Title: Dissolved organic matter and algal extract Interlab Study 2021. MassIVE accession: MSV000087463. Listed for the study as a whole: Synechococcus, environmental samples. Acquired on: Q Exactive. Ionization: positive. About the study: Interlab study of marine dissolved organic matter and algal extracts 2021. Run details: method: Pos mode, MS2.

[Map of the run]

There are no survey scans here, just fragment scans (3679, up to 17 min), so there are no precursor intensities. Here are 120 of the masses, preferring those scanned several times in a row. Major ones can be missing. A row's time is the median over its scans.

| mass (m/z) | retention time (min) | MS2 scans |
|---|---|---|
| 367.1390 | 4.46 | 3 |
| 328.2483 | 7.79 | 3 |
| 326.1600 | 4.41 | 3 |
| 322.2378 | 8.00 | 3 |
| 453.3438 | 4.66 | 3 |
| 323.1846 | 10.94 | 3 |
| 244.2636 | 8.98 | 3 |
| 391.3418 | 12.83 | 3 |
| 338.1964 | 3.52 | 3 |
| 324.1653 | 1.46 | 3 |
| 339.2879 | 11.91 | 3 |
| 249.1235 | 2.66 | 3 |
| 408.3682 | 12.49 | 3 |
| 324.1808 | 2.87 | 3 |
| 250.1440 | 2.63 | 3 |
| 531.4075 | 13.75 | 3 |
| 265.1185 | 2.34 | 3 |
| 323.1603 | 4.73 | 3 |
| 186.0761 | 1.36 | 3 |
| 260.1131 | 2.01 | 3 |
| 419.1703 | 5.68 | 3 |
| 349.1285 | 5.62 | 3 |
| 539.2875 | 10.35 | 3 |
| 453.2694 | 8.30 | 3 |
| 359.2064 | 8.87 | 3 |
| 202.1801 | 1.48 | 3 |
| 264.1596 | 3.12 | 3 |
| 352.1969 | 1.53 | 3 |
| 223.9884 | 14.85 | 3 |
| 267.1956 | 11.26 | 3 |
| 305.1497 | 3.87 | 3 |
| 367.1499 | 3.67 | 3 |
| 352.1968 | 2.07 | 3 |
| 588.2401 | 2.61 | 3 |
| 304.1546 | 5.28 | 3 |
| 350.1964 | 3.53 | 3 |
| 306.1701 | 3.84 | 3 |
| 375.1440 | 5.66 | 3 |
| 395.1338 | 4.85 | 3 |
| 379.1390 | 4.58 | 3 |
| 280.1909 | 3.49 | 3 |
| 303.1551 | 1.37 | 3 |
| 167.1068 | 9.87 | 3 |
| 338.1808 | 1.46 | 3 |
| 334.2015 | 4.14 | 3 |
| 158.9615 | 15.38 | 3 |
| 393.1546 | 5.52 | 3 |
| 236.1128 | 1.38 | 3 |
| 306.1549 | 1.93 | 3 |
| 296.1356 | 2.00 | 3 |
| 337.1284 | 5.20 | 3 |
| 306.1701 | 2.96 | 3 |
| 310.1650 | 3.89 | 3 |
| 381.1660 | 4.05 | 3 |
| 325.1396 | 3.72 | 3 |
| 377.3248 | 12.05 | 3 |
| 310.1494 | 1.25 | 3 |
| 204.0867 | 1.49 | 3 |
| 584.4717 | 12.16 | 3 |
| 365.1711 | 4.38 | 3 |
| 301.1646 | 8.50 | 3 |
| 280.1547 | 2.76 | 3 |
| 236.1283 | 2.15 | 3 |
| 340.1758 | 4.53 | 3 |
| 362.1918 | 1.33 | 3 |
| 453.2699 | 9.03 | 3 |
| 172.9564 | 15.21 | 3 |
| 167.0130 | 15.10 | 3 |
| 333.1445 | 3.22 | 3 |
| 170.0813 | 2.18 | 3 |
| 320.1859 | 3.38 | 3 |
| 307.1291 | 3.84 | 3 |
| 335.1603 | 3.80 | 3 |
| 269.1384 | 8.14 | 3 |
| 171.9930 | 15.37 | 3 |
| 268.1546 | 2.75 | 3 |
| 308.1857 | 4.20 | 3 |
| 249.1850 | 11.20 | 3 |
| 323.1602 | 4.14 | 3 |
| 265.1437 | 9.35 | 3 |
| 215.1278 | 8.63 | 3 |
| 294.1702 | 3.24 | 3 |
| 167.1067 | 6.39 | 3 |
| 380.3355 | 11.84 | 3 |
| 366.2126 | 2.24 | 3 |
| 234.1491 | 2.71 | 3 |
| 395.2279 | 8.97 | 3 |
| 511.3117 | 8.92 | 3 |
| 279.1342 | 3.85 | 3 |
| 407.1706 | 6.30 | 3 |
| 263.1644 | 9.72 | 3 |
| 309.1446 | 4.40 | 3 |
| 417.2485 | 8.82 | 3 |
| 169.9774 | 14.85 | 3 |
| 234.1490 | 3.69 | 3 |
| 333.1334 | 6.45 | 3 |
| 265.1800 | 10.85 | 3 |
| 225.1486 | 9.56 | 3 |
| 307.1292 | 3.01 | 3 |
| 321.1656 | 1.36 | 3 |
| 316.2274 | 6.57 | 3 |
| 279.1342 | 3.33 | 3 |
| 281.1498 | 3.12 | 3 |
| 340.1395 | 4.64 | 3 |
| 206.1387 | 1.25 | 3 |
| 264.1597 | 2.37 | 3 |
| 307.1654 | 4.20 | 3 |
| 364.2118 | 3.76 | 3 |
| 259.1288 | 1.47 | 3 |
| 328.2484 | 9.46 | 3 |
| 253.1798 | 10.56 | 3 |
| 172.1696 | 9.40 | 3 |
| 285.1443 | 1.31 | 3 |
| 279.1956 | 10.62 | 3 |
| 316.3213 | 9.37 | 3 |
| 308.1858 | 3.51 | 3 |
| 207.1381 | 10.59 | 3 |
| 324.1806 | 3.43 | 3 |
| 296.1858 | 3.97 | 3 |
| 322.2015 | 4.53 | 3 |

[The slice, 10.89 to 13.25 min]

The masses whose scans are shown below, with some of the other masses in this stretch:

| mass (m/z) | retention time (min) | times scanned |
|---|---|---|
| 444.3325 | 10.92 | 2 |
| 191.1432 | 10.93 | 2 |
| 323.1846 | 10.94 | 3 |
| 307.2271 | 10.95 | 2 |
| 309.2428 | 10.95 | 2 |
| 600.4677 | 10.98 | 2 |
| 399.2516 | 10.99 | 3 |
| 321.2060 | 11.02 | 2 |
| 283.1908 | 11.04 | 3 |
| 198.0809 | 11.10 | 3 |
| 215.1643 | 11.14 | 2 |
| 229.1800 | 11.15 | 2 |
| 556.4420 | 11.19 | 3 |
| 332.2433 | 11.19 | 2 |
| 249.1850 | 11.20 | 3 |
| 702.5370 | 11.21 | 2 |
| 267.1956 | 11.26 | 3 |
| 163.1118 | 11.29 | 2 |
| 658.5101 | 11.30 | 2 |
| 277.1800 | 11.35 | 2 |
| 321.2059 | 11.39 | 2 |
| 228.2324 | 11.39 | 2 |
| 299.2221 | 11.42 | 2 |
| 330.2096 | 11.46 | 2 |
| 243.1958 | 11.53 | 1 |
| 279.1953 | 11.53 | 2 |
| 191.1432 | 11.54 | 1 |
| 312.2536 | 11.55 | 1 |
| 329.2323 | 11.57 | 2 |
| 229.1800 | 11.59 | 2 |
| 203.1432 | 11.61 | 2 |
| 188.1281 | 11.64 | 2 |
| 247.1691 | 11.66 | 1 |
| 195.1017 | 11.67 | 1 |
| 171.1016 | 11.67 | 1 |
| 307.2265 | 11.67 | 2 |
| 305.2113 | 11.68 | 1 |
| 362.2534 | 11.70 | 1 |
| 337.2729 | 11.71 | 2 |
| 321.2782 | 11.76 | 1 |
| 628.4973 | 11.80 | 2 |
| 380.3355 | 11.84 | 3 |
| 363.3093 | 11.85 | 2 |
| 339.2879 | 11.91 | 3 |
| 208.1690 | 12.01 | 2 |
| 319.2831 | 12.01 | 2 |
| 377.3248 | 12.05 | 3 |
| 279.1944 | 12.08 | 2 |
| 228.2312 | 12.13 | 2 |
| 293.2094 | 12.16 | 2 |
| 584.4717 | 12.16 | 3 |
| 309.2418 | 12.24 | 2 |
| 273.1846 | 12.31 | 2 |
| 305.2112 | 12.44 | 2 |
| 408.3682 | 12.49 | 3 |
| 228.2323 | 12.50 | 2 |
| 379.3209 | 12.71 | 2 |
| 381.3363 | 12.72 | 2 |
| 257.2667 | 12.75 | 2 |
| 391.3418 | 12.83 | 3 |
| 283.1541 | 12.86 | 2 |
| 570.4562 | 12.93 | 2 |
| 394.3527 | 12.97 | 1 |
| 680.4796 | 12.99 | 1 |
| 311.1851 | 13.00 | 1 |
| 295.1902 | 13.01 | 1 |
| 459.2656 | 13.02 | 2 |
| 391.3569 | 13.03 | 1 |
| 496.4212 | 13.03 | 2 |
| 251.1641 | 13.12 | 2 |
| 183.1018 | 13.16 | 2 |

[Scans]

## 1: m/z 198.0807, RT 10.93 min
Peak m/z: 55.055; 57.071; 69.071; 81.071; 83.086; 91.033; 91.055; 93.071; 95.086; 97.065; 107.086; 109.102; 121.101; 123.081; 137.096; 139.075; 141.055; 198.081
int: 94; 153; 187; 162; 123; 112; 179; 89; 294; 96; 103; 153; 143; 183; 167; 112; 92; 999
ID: Likely formula C7H11N5S ([M+H]+, ion C7H12N5S+).

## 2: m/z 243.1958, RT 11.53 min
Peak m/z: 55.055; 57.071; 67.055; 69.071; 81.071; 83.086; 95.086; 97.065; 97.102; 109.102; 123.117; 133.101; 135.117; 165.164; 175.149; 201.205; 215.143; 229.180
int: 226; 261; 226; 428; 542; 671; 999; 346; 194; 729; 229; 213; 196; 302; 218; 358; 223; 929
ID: Likely formula C14H26O3 ([M+H]+, ion C14H27O3+). Confidence 0.94.
Structure candidates for C14H26O3 [M+H]+, most likely first:
  0.13 methyl 11-oxotridecanoate, CCC(=O)CCCCCCCCCC(=O)OC
  0.87 not listed

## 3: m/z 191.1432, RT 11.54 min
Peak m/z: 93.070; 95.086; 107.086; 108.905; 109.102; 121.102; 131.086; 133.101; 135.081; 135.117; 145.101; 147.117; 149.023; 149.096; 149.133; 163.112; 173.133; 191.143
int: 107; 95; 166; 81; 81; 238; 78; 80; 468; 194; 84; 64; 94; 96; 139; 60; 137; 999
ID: Ion formula C13H19O+; adduct and structure open. Confidence 1.00.

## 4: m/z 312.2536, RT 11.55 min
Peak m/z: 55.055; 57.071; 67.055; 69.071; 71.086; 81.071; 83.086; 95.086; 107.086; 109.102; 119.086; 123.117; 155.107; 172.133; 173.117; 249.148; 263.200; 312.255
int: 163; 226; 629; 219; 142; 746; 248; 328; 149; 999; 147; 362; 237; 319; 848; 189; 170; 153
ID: Ion formula C18H34NO3+; adduct and structure open. Confidence 1.00.

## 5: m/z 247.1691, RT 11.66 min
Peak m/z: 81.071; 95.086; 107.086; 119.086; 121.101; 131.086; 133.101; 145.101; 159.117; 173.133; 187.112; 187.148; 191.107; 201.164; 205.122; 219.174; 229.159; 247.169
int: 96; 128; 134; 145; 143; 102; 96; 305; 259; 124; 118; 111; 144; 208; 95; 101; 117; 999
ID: Ion formula C16H23O2+; adduct and structure open. Confidence 1.00.

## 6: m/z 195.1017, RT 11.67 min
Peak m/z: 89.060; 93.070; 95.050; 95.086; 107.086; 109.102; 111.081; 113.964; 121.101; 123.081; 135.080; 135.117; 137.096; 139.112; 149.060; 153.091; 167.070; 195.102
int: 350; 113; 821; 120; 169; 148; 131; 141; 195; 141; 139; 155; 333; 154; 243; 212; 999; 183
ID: Ion formula C11H15O3+; adduct and structure open. Confidence 1.00.

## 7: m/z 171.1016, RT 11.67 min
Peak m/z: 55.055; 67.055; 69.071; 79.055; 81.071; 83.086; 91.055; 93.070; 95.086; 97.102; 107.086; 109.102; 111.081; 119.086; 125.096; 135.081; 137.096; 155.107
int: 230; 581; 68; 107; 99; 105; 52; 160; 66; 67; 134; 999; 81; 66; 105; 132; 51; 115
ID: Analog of FA 9:2; mass difference +15.9949, +O. Likely C9H14O3, observed as [M+H]+. The scaffold is a hypothesis.

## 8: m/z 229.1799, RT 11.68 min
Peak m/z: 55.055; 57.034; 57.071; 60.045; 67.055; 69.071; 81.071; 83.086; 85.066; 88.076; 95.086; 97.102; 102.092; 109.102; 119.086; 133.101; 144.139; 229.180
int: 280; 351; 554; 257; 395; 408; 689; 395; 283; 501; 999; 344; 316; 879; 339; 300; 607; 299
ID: Ion formula C13H25O3+; adduct and structure open. Confidence 0.97.

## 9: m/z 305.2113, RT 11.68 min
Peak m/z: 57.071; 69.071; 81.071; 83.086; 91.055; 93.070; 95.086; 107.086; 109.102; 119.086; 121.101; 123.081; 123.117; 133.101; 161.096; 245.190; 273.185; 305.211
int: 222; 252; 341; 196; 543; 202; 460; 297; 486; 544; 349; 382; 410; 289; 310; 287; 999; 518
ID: Ion formula C19H29O3+; adduct and structure open. Confidence 1.00.

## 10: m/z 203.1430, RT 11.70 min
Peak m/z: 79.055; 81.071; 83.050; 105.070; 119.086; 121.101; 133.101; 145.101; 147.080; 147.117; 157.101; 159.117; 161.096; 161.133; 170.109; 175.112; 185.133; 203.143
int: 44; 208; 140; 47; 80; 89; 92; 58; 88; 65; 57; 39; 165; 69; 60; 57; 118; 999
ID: Ion formula C14H19O+; adduct and structure open. Confidence 1.00.

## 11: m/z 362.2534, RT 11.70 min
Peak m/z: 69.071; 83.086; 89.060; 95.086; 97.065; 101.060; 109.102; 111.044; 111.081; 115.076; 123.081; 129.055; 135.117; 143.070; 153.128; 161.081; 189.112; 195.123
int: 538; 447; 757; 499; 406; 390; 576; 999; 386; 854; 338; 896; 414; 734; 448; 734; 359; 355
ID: Likely formula C18H32O6 ([M+NH4]+, ion C18H36NO6+). Confidence 0.91.

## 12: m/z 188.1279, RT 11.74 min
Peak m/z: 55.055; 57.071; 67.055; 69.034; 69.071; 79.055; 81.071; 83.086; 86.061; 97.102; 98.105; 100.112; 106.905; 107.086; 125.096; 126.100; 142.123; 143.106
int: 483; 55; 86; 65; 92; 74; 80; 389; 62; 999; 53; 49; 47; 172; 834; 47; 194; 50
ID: Comes out with scan 7, and the two masses fit one molecule, C9H14O3, as [M+H]+ there and [M+NH4]+ here. That would make the ion C9H18NO3+.

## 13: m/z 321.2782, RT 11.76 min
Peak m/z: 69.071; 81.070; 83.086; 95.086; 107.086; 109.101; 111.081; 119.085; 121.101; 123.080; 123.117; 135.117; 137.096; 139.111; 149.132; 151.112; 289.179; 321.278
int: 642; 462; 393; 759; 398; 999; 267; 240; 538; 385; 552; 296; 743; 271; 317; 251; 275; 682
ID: Ion formula C21H37O2+; adduct and structure open. Confidence 0.98.

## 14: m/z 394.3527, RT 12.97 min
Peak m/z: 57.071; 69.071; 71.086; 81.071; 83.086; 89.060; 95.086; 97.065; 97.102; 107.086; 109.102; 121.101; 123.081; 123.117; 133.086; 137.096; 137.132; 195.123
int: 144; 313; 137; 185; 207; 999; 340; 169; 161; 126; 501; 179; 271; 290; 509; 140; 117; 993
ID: Likely formula C21H44O5 ([M+NH4]+, ion C21H48NO5+). Confidence 0.91. Likely class: Organooxygen compounds. This scan alone may not settle the call.
Structure candidates for C21H44O5 [M+NH4]+, most likely first:
  0.12 2-[2-[2-(2-tridecoxyethoxy)ethoxy]ethoxy]ethanol, CCCCCCCCCCCCCOCCOCCOCCOCCO
  0.06 2-[2-[2-(2-tridecan-7-yloxyethoxy)ethoxy]ethoxy]ethanol, CCCCCCC(CCCCCC)OCCOCCOCCOCCO
  0.04 CCCCCCCCCCCC(C)OCCOCCOCCOCCO (in silico)
  0.78 not listed

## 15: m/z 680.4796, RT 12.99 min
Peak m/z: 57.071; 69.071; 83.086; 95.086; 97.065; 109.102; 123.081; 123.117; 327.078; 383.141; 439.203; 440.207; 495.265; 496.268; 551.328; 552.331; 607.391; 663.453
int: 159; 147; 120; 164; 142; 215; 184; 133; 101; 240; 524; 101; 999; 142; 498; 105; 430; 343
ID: Likely Tris(2,4-di-tert-butylphenyl)phosphate, CC(C)(C)c1ccc(OP(=O)(Oc2ccc(C(C)(C)C)cc2C(C)(C)C)Oc2ccc(C(C)(C)C)cc2C(C)(C)C)c(C(C)(C)C)c1 (C42H63O4P, [M+NH4]+). Confidence 0.81. Likely class: Organic phosphoric acids and derivatives.
Structure candidates for C42H63O4P [M+NH4]+, most likely first:
  0.81 Tris(2,4-di-tert-butylphenyl)phosphate, CC(C)(C)c1ccc(OP(=O)(Oc2ccc(C(C)(C)C)cc2C(C)(C)C)Oc2ccc(C(C)(C)C)cc2C(C)(C)C)c(C(C)(C)C)c1
  0.19 not listed

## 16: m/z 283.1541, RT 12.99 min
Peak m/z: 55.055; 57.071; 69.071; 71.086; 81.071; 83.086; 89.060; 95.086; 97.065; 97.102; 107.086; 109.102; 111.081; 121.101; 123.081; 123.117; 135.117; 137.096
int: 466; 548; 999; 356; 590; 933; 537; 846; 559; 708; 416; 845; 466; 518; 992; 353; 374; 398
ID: Likely formula C15H22O5 ([M+H]+, ion C15H23O5+). Confidence 0.79.

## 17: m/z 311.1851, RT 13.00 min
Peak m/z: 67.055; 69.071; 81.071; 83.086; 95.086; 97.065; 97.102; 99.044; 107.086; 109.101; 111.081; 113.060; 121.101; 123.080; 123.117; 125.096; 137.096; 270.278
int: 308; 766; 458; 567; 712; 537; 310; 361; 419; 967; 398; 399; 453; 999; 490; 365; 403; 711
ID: Best ion formula, uncertain: C17H27O5+. This ion alone may not settle the call. Confidence 0.71.

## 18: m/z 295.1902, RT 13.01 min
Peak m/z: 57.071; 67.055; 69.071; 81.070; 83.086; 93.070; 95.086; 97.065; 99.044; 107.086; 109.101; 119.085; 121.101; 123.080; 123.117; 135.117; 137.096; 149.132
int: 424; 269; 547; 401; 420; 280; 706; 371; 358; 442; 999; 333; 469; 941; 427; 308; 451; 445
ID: Likely formula C17H26O4 ([M+H]+, ion C17H27O4+). Confidence 0.88.

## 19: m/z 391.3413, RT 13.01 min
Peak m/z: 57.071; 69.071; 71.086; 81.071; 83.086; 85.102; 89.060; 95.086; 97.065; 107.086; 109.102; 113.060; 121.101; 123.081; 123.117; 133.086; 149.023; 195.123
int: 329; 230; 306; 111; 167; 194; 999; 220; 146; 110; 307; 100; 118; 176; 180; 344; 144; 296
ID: [M+H]+ of C22H46O5; a weak lead is 2-[2-[2-(2-tetradecoxyethoxy)ethoxy]ethoxy]ethanol, CCCCCCCCCCCCCCOCCOCCOCCOCCO or something close to it. This scan alone may not settle the call. Confidence 0.52.

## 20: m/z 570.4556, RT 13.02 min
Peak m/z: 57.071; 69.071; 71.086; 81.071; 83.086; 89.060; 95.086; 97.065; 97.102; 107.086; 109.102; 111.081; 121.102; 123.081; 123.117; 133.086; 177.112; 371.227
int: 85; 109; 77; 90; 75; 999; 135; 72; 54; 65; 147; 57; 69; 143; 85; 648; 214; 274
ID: Likely formula C29H60O9 ([M+NH4]+, ion C29H64NO9+). This scan alone may not settle the call. Confidence 0.80.
Structure candidates for C29H60O9 [M+NH4]+, most likely first:
  0.21 CCCCCCCCCCCC(C)OCCOCCOCCOCCOCCOCCOCCOCCO
  0.11 CCCCCCCCCCCCCOCCOCCOCCOCCOCCOCCOCCOCCO
  0.03 CCCCCCCCCCC(CC)OCCOCCOCCOCCOCCOCCOCCOCCO (in silico)
  0.03 CCCCCCC(CCCCCC)OCCOCCOCCOCCOCCOCCOCCOCCO (in silico)
  0.62 not listed

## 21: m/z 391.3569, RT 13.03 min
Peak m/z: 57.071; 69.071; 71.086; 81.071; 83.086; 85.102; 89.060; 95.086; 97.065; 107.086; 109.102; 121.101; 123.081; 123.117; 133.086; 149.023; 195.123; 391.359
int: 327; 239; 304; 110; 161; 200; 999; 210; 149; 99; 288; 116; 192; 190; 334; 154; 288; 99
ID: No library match. Formula: undetermined. Fragments with one fitting formula: 109.102 C8H13+, 95.086 C7H11+, 89.060 C4H9O2+, 71.086 C5H11+, 69.071 C5H9+. Commonly read as 89.060 (polyethylene glycol unit), though other structures fit.

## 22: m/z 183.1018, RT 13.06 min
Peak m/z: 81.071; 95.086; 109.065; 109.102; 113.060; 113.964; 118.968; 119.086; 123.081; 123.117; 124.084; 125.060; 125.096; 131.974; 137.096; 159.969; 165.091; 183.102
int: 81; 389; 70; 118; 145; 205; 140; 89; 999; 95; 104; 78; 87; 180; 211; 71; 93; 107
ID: Likely formula C10H14O3 ([M+H]+, ion C10H15O3+). Confidence 0.85.

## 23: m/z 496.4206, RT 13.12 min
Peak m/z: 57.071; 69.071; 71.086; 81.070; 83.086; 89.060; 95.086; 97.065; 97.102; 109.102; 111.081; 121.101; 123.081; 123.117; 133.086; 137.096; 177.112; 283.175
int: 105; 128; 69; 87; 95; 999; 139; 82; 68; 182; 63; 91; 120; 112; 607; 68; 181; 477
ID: Best ion formula, uncertain: C26H58NO7+. Confidence 0.67.
Structure candidates for C26H54O7 [M+NH4]+, most likely first:
  0.41 3,6,9,12,15,18-Hexaoxadotriacontan-1-ol, CCCCCCCCCCCCCCOCCOCCOCCOCCOCCOCCO
  0.59 not listed

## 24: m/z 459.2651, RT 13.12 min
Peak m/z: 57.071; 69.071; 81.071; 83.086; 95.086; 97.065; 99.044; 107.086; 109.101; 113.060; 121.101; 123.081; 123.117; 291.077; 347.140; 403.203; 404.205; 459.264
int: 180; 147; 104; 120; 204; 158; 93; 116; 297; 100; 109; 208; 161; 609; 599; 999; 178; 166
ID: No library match. Tentative formulas, best first: C29H35N2O3+, score 0.12. Mass differences fit C4H8 to 403.203. Fragments with one fitting formula: 123.117 C9H15+, 109.101 C8H13+, 97.065 C6H9O+, 95.086 C7H11+, 69.071 C5H9+.

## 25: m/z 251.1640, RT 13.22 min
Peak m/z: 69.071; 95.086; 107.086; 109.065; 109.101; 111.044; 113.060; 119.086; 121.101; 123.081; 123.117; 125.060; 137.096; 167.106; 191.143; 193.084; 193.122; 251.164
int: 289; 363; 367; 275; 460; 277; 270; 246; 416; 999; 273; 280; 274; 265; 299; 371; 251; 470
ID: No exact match. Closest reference: Nootkatone, C=C(C)C1CCC2=CC(=O)CC(C)C2(C)C1 ([M+H]+ 219.1743), shifted by +31.9898 (+O2). That gives C15H22O3 ([M+H]+). The formula is firmer than the structure.

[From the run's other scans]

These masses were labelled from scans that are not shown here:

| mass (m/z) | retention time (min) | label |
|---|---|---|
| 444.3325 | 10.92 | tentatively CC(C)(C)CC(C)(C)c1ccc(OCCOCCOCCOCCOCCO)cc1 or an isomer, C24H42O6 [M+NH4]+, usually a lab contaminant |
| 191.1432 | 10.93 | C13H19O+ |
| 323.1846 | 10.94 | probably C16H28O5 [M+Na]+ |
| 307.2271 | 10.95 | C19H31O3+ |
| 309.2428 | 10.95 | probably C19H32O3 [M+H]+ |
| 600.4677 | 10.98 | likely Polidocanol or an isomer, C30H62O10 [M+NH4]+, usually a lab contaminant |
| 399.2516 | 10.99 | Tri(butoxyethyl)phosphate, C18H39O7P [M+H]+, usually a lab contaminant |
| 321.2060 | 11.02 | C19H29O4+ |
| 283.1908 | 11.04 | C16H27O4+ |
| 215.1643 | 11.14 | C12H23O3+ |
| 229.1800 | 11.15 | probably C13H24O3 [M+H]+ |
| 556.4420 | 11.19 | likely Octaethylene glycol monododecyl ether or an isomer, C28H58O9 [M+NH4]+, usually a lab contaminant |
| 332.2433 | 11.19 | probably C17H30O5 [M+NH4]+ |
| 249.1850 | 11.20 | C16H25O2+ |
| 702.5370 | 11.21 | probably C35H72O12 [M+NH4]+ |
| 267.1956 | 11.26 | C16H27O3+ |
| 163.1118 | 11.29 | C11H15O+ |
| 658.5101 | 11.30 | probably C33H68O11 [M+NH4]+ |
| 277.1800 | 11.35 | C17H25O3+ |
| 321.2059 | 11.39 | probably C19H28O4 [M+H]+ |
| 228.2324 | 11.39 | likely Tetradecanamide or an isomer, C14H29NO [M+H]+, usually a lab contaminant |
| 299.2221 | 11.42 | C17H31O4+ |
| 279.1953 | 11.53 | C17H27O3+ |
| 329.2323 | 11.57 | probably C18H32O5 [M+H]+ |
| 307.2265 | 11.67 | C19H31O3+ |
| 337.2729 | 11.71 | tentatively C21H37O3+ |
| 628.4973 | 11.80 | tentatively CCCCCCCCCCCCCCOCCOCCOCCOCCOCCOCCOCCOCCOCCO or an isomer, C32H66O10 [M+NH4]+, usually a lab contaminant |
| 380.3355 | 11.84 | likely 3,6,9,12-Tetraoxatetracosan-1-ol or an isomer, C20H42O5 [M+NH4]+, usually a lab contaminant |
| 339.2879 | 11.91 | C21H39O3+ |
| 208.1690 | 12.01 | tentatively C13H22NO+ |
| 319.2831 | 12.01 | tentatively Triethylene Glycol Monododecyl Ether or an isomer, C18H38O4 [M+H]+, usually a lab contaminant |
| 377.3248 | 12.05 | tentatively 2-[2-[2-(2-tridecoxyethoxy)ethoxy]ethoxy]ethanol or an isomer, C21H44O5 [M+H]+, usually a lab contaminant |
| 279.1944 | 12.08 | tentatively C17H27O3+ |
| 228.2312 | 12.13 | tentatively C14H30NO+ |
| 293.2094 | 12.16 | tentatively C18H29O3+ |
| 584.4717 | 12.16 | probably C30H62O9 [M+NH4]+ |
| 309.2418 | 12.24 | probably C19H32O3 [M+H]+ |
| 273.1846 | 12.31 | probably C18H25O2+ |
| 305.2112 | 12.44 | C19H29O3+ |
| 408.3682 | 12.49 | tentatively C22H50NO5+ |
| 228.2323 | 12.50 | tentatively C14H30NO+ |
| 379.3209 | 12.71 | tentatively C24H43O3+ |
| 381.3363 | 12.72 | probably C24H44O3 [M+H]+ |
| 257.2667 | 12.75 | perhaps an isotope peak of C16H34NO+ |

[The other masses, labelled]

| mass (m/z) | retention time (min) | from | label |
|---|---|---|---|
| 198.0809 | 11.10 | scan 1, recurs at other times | probably C7H11N5S [M+H]+ (perhaps background, or a peak's tail) |
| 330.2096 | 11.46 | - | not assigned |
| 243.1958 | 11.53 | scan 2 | probably C14H26O3 [M+H]+ |
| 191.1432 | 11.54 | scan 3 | C13H19O+ |
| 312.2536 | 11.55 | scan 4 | C18H34NO3+ |
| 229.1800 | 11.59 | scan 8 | C13H25O3+ |
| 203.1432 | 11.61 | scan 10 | C14H19O+ |
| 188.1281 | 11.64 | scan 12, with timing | probably [M+NH4]+ of the molecule that gives 171.1016 (C9H14O3) |
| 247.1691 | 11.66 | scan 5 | C16H23O2+ |
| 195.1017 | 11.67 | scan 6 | C11H15O3+ |
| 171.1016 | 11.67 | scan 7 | probably C9H14O3 [M+H]+ |
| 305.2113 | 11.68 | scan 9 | C19H29O3+ |
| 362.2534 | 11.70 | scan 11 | probably C18H32O6 [M+NH4]+ |
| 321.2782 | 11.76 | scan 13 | C21H37O2+ |
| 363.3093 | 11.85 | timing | probably [M+H]+ of the molecule that gives 380.3355 (likely 3,6,9,12-Tetraoxatetracosan-1-ol or an isomer), usually a lab contaminant |
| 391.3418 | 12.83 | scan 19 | tentatively 2-[2-[2-(2-tetradecoxyethoxy)ethoxy]ethoxy]ethanol or an isomer, C22H46O5 [M+H]+, usually a lab contaminant |
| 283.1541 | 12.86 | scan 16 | probably C15H22O5 [M+H]+ |
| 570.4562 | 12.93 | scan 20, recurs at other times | probably C29H60O9 [M+NH4]+ (perhaps background, or a peak's tail) |
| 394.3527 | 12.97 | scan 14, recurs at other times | probably C21H44O5 [M+NH4]+ (perhaps background, or a peak's tail) |
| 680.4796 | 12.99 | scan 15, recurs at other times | likely Tris(2,4-di-tert-butylphenyl)phosphate, C42H63O4P [M+NH4]+, usually a lab contaminant (perhaps background, or a peak's tail) |
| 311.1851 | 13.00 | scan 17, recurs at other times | tentatively C17H27O5+ (perhaps background, or a peak's tail) |
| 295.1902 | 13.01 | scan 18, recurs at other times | probably C17H26O4 [M+H]+ (perhaps background, or a peak's tail) |
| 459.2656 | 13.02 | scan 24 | not assigned |
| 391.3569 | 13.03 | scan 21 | not assigned |
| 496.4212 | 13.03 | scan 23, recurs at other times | tentatively C26H58NO7+ (perhaps background, or a peak's tail) |
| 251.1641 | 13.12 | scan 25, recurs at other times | probably C15H22O3 [M+H]+ (perhaps background, or a peak's tail) |
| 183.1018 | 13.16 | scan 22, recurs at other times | probably C10H14O3 [M+H]+ (perhaps background, or a peak's tail) |

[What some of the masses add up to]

- At 11.67 min, 2 masses probably come from one molecule, C9H14O3: 171.1016 [M+H]+ and 188.1281 [M+NH4]+.
- At 11.84 min, 2 masses probably come from one molecule, likely 3,6,9,12-Tetraoxatetracosan-1-ol or an isomer (C20H42O5), usually a lab contaminant: 380.3355 [M+NH4]+ and 363.3093 [M+H]+.